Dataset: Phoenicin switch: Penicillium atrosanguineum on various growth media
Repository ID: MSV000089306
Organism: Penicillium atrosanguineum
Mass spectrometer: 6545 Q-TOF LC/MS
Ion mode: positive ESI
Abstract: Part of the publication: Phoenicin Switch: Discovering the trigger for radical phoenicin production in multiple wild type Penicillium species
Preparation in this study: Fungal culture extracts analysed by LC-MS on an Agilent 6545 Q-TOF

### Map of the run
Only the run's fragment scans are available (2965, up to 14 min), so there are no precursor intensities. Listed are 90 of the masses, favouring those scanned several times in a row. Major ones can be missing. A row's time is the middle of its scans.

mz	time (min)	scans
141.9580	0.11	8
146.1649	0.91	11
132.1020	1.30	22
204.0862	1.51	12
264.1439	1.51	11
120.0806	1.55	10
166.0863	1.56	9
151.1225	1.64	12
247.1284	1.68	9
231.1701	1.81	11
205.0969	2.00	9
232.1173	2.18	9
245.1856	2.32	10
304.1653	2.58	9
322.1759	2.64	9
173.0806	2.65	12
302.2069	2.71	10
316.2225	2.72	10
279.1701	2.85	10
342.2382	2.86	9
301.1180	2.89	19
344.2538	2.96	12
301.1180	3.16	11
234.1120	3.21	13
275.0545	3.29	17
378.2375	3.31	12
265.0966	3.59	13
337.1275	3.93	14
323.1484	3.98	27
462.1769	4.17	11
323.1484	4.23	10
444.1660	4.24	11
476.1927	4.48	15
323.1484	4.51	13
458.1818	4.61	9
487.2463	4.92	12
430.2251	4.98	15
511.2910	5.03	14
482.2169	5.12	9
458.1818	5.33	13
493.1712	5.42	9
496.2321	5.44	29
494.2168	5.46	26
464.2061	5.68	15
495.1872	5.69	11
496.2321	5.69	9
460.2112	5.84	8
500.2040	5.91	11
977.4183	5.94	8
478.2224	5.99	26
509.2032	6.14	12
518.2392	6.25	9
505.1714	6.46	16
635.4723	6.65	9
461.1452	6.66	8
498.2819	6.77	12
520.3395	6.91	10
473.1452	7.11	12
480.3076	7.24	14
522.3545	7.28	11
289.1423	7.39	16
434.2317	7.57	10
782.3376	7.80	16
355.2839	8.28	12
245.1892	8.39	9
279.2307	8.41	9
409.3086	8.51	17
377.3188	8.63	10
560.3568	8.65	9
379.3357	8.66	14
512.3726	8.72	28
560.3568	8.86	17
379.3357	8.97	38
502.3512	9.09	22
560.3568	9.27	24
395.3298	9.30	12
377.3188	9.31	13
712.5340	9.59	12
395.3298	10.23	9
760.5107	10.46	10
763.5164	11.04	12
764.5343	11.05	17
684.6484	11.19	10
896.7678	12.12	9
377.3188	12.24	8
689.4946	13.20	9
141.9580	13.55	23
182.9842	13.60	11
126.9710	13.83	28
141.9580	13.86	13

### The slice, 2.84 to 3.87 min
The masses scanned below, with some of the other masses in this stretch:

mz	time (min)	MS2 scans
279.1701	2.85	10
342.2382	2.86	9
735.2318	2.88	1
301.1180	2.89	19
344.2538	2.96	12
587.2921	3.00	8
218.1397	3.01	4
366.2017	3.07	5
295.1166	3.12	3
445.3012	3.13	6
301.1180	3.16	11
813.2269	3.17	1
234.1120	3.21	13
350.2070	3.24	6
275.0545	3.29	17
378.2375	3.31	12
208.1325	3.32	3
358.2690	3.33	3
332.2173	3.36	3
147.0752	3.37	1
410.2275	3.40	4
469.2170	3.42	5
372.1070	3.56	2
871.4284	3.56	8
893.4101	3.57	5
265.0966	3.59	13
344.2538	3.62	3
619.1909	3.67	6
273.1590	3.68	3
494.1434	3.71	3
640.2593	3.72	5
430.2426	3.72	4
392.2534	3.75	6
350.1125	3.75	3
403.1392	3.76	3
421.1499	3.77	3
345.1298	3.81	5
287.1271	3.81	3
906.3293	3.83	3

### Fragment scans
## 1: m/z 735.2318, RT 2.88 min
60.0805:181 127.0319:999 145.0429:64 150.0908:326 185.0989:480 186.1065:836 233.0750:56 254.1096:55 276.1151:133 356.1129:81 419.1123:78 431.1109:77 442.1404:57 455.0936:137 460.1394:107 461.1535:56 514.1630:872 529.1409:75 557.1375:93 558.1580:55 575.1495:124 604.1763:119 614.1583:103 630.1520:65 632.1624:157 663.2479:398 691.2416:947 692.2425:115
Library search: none. No confident formula. Precursor loses CO2 to 691.2416. Low-mass fragments fit 60.0805 C3H10N+.

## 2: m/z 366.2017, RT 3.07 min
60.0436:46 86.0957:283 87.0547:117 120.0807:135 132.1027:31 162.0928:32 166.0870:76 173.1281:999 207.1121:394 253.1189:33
[M+H]+ of C18H27N3O5; a weak lead is Ser-Leu-Phe, CC(C)CC(NC(=O)C(N)CO)C(=O)NC(Cc1ccccc1)C(=O)O or something close to it. Confidence 0.53. Class: Polypeptides.
Fragment ions: 60.0436 C2H6NO+; 86.0957 C5H12N+; 87.0547 C3H7N2O+; 120.0807 C8H10N+; 166.0870 C9H12NO2+; 173.1281 C8H17N2O2+; 207.1121 C11H15N2O2+
Possible structures for C18H27N3O5 [M+H]+ (probability): Ser-Leu-Phe, CC(C)CC(NC(=O)C(N)CO)C(=O)NC(Cc1ccccc1)C(=O)O (0.26); Ser-Ile-Phe, CCC(C)C(NC(=O)C(N)CO)C(=O)NC(Cc1ccccc1)C(=O)O (0.07); not listed (0.67)

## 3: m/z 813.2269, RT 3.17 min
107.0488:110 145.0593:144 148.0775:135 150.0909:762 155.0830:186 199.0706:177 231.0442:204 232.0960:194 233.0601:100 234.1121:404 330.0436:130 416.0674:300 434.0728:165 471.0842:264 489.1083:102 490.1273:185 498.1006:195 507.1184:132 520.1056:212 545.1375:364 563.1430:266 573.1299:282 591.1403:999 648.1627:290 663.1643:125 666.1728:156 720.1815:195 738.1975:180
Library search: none. No confident formula. Precursor loses C2H5NO2 to 738.1975. Low-mass fragments fit 107.0488 C7H7O+.

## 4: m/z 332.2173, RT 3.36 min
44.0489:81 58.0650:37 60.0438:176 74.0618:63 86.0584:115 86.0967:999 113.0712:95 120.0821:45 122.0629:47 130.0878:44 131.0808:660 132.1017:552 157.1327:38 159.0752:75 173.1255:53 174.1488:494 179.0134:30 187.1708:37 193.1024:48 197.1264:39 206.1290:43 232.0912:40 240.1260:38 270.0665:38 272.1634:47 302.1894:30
Tentative composition C15H30N3O5+. Confidence 0.85.
Fragment ions: 44.0489 C2H6N+; 60.0438 C2H6NO+; 86.0967 C5H12N+; 113.0712 C5H9N2O+; 131.0808 C5H11N2O2+; 132.1017 C6H14NO2+; 159.0752 C6H11N2O3+; 174.1488 C9H20NO2+
Possible structures for C15H29N3O5 [M+H]+ (probability): Leu-Ser-Ile, CCC(C)C(NC(=O)C(CO)NC(=O)C(N)CC(C)C)C(=O)O (0.07); Marimastat, CNC(=O)C(NC(=O)C(CC(C)C)C(O)C(=O)NO)C(C)(C)C (0.06); Ser-Leu-Leu, CC(C)CC(NC(=O)C(CC(C)C)NC(=O)C(N)CO)C(=O)O (0.05); Ser-Leu-Ile, CCC(C)C(NC(=O)C(CC(C)C)NC(=O)C(N)CO)C(=O)O (0.05); Ser-Ile-Leu, CCC(C)C(NC(=O)C(N)CO)C(=O)NC(CC(C)C)C(=O)O (0.04); not listed (0.73)

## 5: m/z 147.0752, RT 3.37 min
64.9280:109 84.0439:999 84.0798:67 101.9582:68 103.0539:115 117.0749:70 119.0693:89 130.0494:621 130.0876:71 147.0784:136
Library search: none. No confident formula. Precursor loses NH3 to 130.0494. Low-mass fragments fit 130.0494 C5H8NO3+, 84.0439 C4H6NO+. Commonly read as 84.0439 (glutamate or glutamine fragment), though other structures fit.

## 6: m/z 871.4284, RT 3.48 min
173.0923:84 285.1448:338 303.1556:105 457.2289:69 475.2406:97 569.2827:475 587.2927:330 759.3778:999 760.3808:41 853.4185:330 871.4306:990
Ion C39H63N6O16+, likely [M+H]+ of C39H62N6O16; structure open. Confidence 0.92.
Fragment ions: 173.0923 C7H13N2O3+; 853.4185 C39H61N6O15+; 871.4306 C39H63N6O16+ precursor
Possible structures for C39H62N6O16 [M+H]+ (probability): CC(=O)NC(CCCN(O)C(=O)C=C(C)CCOC(=O)C(CCCN(O)C(=O)C=C(C)CCOC(=O)C(CCCN(O)C(=O)C=C(C)CCO)NC(C)=O)NC(C)=O)C(=O)O (in silico) (0.22); not listed (0.78)

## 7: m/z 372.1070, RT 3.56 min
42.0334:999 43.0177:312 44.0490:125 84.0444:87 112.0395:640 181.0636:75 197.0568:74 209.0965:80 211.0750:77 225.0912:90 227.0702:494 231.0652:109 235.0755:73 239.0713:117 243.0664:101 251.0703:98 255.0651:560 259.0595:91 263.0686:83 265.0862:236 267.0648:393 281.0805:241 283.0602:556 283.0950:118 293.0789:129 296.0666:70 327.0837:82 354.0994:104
Ion C19H18NO7+, likely [M+H]+ of C19H17NO7; structure open. Confidence 0.90.
Fragment ions: 42.0334 C2H4N+; 43.0177 C2H3O+; 44.0490 C2H6N+; 84.0444 C4H6NO+; 112.0395 C5H6NO2+; 181.0636 C13H9O+; 209.0965 C15H13O+; 211.0750 C14H11O2+; 225.0912 C15H13O2+; 227.0702 C14H11O3+; 231.0652 C13H11O4+; 235.0755 C16H11O2+; 243.0664 C17H9NO+•; 251.0703 C16H11O3+; 255.0651 C15H11O4+; 259.0595 C14H11O5+; 265.0862 C17H13O3+; 267.0648 C16H11O4+; 281.0805 C17H13O4+; 283.0602 C16H11O5+; 283.0950 C17H15O4+
Possible structures for C19H17NO7 [M+H]+ (probability): CC(=O)c1c(O)c(C)c(O)c2c1OC1=CC(=O)C(=C(C)NC=O)C(=O)C12C (in silico) (0.07); CC(=O)c1c(O)c(C)c(O)c2c1OC1=CC(=O)C(=C(O)C=CN)C(=O)C12C (in silico) (0.05); not listed (0.88)

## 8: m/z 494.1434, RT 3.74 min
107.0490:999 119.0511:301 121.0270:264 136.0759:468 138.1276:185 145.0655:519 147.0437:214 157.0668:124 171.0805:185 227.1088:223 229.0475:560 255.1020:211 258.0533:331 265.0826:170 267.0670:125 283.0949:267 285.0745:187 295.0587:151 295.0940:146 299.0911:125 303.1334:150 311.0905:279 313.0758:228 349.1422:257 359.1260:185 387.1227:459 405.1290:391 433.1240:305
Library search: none. No confident formula. Low-mass fragments fit 138.1276 C9H16N+, 136.0759 C8H10NO+, 107.0490 C7H7O+. Commonly read as 136.0759 (tyrosine immonium), though other structures fit.

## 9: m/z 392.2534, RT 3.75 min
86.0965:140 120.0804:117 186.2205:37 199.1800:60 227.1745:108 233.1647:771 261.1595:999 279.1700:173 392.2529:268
[M+H]+ of C21H33N3O4; a weak lead is Phe-Ile-Leu, CCC(C)C(NC(=O)C(N)Cc1ccccc1)C(=O)NC(CC(C)C)C(=O)O or something close to it. Confidence 0.53. Class: Polypeptides.
Fragment ions: 86.0965 C5H12N+; 120.0804 C8H10N+; 199.1800 C11H23N2O+; 227.1745 C12H23N2O2+; 233.1647 C14H21N2O+; 261.1595 C15H21N2O2+; 279.1700 C15H23N2O3+; 392.2529 C21H34N3O4+ precursor

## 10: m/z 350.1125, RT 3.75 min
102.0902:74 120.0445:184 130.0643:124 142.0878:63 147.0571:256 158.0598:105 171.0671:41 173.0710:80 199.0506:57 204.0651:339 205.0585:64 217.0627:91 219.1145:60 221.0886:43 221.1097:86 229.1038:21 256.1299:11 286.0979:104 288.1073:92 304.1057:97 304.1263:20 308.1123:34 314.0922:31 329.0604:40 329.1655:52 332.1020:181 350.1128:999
Ion C19H16N3O4+, likely [M+H]+ of C19H15N3O4; structure open. Confidence 0.73.
Fragment ions: 120.0445 C7H6NO+; 130.0643 C9H8N+; 158.0598 C10H8NO+; 171.0671 C11H9NO+•; 173.0710 C10H9N2O+; 199.0506 C11H7N2O2+; 204.0651 C11H10NO3+; 286.0979 C18H12N3O+; 314.0922 C19H12N3O2+; 332.1020 C19H14N3O3+; 350.1128 C19H16N3O4+ precursor
Possible structures for C19H15N3O4 [M+H]+ (probability): O=C(O)C(Cc1c[nH]c2ccccc12)n1c(=O)[nH]c2ccccc2c1=O (0.19); O=C(CCn1cnc2ccccc2c1=O)Nc1ccc2c(c1)COC2=O (0.12); O=C1c2ccccc2C(=O)N1CC(O)Cn1cnc2ccccc2c1=O (0.06); not listed (0.63)

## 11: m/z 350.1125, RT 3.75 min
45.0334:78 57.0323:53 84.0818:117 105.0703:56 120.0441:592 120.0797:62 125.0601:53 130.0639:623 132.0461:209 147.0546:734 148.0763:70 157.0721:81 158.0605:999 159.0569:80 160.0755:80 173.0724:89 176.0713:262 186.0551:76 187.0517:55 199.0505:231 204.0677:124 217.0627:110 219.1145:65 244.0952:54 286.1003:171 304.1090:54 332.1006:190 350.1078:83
Ion C19H16N3O4+, likely [M+H]+ of C19H15N3O4; structure open. Confidence 0.95.
Fragment ions: 45.0334 C2H5O+; 105.0703 C8H9+; 120.0441 C7H6NO+; 120.0797 C8H10N+; 125.0601 C7H9O2+; 130.0639 C9H8N+; 147.0546 C8H7N2O+; 148.0763 C9H10NO+; 158.0605 C10H8NO+; 160.0755 C10H10NO+; 176.0713 C10H10NO2+; 186.0551 C11H8NO2+; 199.0505 C11H7N2O2+; 204.0677 C14H8N2+•

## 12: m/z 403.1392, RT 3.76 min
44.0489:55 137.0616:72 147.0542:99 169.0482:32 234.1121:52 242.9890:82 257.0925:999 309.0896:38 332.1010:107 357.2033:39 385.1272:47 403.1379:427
Ion C22H19N4O4+, likely [M+H]+ of C22H18N4O4; structure open. Confidence 0.84.
Fragment ions: 44.0489 C2H6N+; 147.0542 C8H7N2O+; 257.0925 C14H13N2O3+; 332.1010 C19H14N3O3+; 385.1272 C22H17N4O3+; 403.1379 C22H19N4O4+ precursor
Possible structures for C22H18N4O4 [M+H]+ (probability): Tryptoquivaline F, CC1NC2N(C1=O)c1ccccc1C21CC(n2cnc3ccccc3c2=O)C(=O)O1 (0.07); chaetominine, CC1C(=O)N2c3ccccc3C3(O)CC(n4cnc5ccccc5c4=O)C(=O)N1C23 (0.04); not listed (0.89)

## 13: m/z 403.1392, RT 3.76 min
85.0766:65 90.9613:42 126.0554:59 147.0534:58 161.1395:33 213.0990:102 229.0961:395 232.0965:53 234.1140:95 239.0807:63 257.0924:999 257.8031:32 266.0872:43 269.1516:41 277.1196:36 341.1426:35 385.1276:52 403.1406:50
Ion C22H19N4O4+, likely [M+H]+ of C22H18N4O4; structure open. Confidence 0.89.
Fragment ions: 85.0766 C4H9N2+; 126.0554 C6H8NO2+; 229.0961 C13H13N2O2+; 232.0965 C13H14NO3+; 239.0807 C14H11N2O2+; 257.0924 C14H13N2O3+; 385.1276 C22H17N4O3+; 403.1406 C22H19N4O4+ precursor
Possible structures (probability): Tryptoquivaline F, CC1NC2N(C1=O)c1ccccc1C21CC(n2cnc3ccccc3c2=O)C(=O)O1 as [M+H]+ (0.18); chaetominine, CC1C(=O)N2c3ccccc3C3(O)CC(n4cnc5ccccc5c4=O)C(=O)N1C23 as [M+H]+ (0.18); Fumigatoside F, CC1NC2N(C1=O)c1ccccc1C2(O)CC(C(=O)O)n1cnc2ccccc2c1=O as [M+H-H2O]+ (0.08); not listed (0.56)

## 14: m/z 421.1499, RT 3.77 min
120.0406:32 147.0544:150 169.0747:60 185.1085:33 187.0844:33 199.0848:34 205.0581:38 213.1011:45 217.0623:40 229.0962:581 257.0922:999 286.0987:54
[M+H]+ of C22H20N4O5; best candidate, uncertain: Fumigatoside F, CC1NC2N(C1=O)c1ccccc1C2(O)CC(C(=O)O)n1cnc2ccccc2c1=O. Confidence 0.66. Class: Diazanaphthalenes.
Fragment ions: 147.0544 C8H7N2O+; 213.1011 C13H13N2O+; 229.0962 C13H13N2O2+; 257.0922 C14H13N2O3+
Possible structures for C22H20N4O5 [M+H]+ (probability): Fumigatoside F, CC1NC2N(C1=O)c1ccccc1C2(O)CC(C(=O)O)n1cnc2ccccc2c1=O (0.66); not listed (0.34)

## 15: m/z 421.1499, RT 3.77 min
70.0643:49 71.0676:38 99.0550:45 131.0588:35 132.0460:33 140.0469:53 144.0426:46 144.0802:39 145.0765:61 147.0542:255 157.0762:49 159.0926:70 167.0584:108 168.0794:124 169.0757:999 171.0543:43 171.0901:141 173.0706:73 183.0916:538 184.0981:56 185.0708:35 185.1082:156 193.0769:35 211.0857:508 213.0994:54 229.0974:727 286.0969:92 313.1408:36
Likely Fumigatoside F, CC1NC2N(C1=O)c1ccccc1C2(O)CC(C(=O)O)n1cnc2ccccc2c1=O (C22H20N4O5, [M+H]+). Confidence 0.73.
Fragment ions: 70.0643 C4H8N+; 99.0550 C4H7N2O+; 145.0765 C9H9N2+; 147.0542 C8H7N2O+ (*n1cnc2ccccc2c1=O); 157.0762 C10H9N2+; 167.0584 C8H9NO3+•; 169.0757 C11H9N2+; 171.0543 C10H7N2O+; 173.0706 C10H9N2O+; 183.0916 C12H11N2+; 211.0857 C13H11N2O+; 229.0974 C13H13N2O2+; 286.0969 C18H12N3O+
Possible structures for C22H20N4O5 [M+H]+ (probability): Fumigatoside F, CC1NC2N(C1=O)c1ccccc1C2(O)CC(C(=O)O)n1cnc2ccccc2c1=O (0.73); not listed (0.27)

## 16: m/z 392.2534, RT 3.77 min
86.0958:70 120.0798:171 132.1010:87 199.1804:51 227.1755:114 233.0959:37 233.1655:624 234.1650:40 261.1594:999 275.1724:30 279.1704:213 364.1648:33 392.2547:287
[M+H]+ of C21H33N3O4; a weak lead is Phe-Ile-Leu, CCC(C)C(NC(=O)C(N)Cc1ccccc1)C(=O)NC(CC(C)C)C(=O)O or something close to it. Confidence 0.53. Class: Polypeptides.
Fragment ions: 86.0958 C5H12N+; 120.0798 C8H10N+; 132.1010 C6H14NO2+; 199.1804 C11H23N2O+; 227.1755 C12H23N2O2+; 233.1655 C14H21N2O+; 261.1594 C15H21N2O2+; 279.1704 C15H23N2O3+; 392.2547 C21H34N3O4+ precursor

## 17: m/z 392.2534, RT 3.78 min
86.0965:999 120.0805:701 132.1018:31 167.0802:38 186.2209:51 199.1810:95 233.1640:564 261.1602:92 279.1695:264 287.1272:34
[M+H]+ of C21H33N3O4; a weak lead is Leu-Leu-Phe, CC(C)CC(N)C(=O)NC(CC(C)C)C(=O)NC(Cc1ccccc1)C(=O)O or something close to it. Confidence 0.52. Class: Polypeptides.
Fragment ions: 86.0965 C5H12N+; 120.0805 C8H10N+; 186.2209 C12H28N+; 199.1810 C11H23N2O+; 233.1640 C14H21N2O+; 261.1602 C15H21N2O2+; 279.1695 C15H23N2O3+
Possible structures for C21H33N3O4 [M+H]+ (probability): Leu-Leu-Phe, CC(C)CC(N)C(=O)NC(CC(C)C)C(=O)NC(Cc1ccccc1)C(=O)O (0.20); Ile-Leu-Phe, CCC(C)C(N)C(=O)NC(CC(C)C)C(=O)NC(Cc1ccccc1)C(=O)O (0.05); Leu-Ile-Phe, CCC(C)C(NC(=O)C(N)CC(C)C)C(=O)NC(Cc1ccccc1)C(=O)O (0.05); Ile-Ile-Phe, CCC(C)C(N)C(=O)NC(C(=O)NC(Cc1ccccc1)C(=O)O)C(C)CC (0.04); not listed (0.66)

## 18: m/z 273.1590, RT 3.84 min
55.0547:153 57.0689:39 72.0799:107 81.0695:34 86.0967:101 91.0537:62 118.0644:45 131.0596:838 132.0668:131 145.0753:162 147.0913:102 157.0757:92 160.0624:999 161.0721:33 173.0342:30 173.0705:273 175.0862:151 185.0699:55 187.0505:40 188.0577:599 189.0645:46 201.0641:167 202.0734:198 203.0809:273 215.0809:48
Tentative composition C16H21N2O2+. Confidence 0.68.
Fragment ions: 55.0547 C4H7+; 72.0799 C4H10N+; 86.0967 C5H12N+; 91.0537 C7H7+; 118.0644 C8H8N+; 131.0596 C8H7N2+; 145.0753 C9H9N2+; 147.0913 C9H11N2+; 157.0757 C10H9N2+; 160.0624 C9H8N2O+•; 173.0705 C10H9N2O+; 175.0862 C10H11N2O+; 185.0699 C11H9N2O+; 187.0505 C10H7N2O2+; 188.0577 C10H8N2O2+•; 202.0734 C11H10N2O2+•; 203.0809 C11H11N2O2+; 215.0809 C12H11N2O2+

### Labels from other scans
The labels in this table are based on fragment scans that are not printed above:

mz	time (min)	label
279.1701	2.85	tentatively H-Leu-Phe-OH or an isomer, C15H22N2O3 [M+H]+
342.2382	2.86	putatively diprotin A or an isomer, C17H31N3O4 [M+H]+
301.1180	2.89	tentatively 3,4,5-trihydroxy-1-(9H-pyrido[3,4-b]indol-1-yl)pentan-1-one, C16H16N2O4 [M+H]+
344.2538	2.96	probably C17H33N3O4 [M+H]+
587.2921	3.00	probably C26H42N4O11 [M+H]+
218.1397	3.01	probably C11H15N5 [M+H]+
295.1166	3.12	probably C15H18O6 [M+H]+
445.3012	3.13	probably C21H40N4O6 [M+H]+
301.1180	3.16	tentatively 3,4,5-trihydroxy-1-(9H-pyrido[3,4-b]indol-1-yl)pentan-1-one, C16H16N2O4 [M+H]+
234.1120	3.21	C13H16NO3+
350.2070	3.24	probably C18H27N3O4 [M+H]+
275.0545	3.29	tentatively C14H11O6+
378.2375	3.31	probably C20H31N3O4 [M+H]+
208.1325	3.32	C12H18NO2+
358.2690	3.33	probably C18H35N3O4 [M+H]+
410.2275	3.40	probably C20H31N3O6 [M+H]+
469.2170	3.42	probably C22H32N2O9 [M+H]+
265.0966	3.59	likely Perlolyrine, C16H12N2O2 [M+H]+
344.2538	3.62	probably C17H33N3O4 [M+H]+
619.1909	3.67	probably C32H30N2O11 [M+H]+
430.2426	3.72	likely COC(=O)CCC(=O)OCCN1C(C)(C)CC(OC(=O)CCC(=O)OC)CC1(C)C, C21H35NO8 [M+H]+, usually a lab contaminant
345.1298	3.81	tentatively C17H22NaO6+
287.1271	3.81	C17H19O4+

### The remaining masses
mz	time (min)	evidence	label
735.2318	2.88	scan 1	not assigned
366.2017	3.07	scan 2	tentatively Ser-Leu-Phe or an isomer, C18H27N3O5 [M+H]+
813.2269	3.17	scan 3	not assigned
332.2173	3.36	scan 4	tentatively C15H30N3O5+
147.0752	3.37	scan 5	not assigned
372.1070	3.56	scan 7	probably C19H17NO7 [M+H]+
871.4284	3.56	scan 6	probably C39H62N6O16 [M+H]+
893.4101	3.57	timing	probably [M+Na]+ of the molecule that gives 871.4284 (C39H62N6O16)
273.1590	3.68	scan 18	tentatively C16H21N2O2+
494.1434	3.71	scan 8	not assigned
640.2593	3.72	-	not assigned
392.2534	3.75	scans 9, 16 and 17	tentatively Phe-Ile-Leu or an isomer, C21H33N3O4 [M+H]+
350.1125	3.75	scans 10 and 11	probably C19H15N3O4 [M+H]+
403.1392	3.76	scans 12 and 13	probably C22H18N4O4 [M+H]+
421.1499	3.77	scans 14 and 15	likely Fumigatoside F, C22H20N4O5 [M+H]+
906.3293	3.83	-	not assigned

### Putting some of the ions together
- At 3.56 min, 2 masses probably come from one molecule, C39H62N6O16: 871.4284 [M+H]+ and 893.4101 [M+Na]+.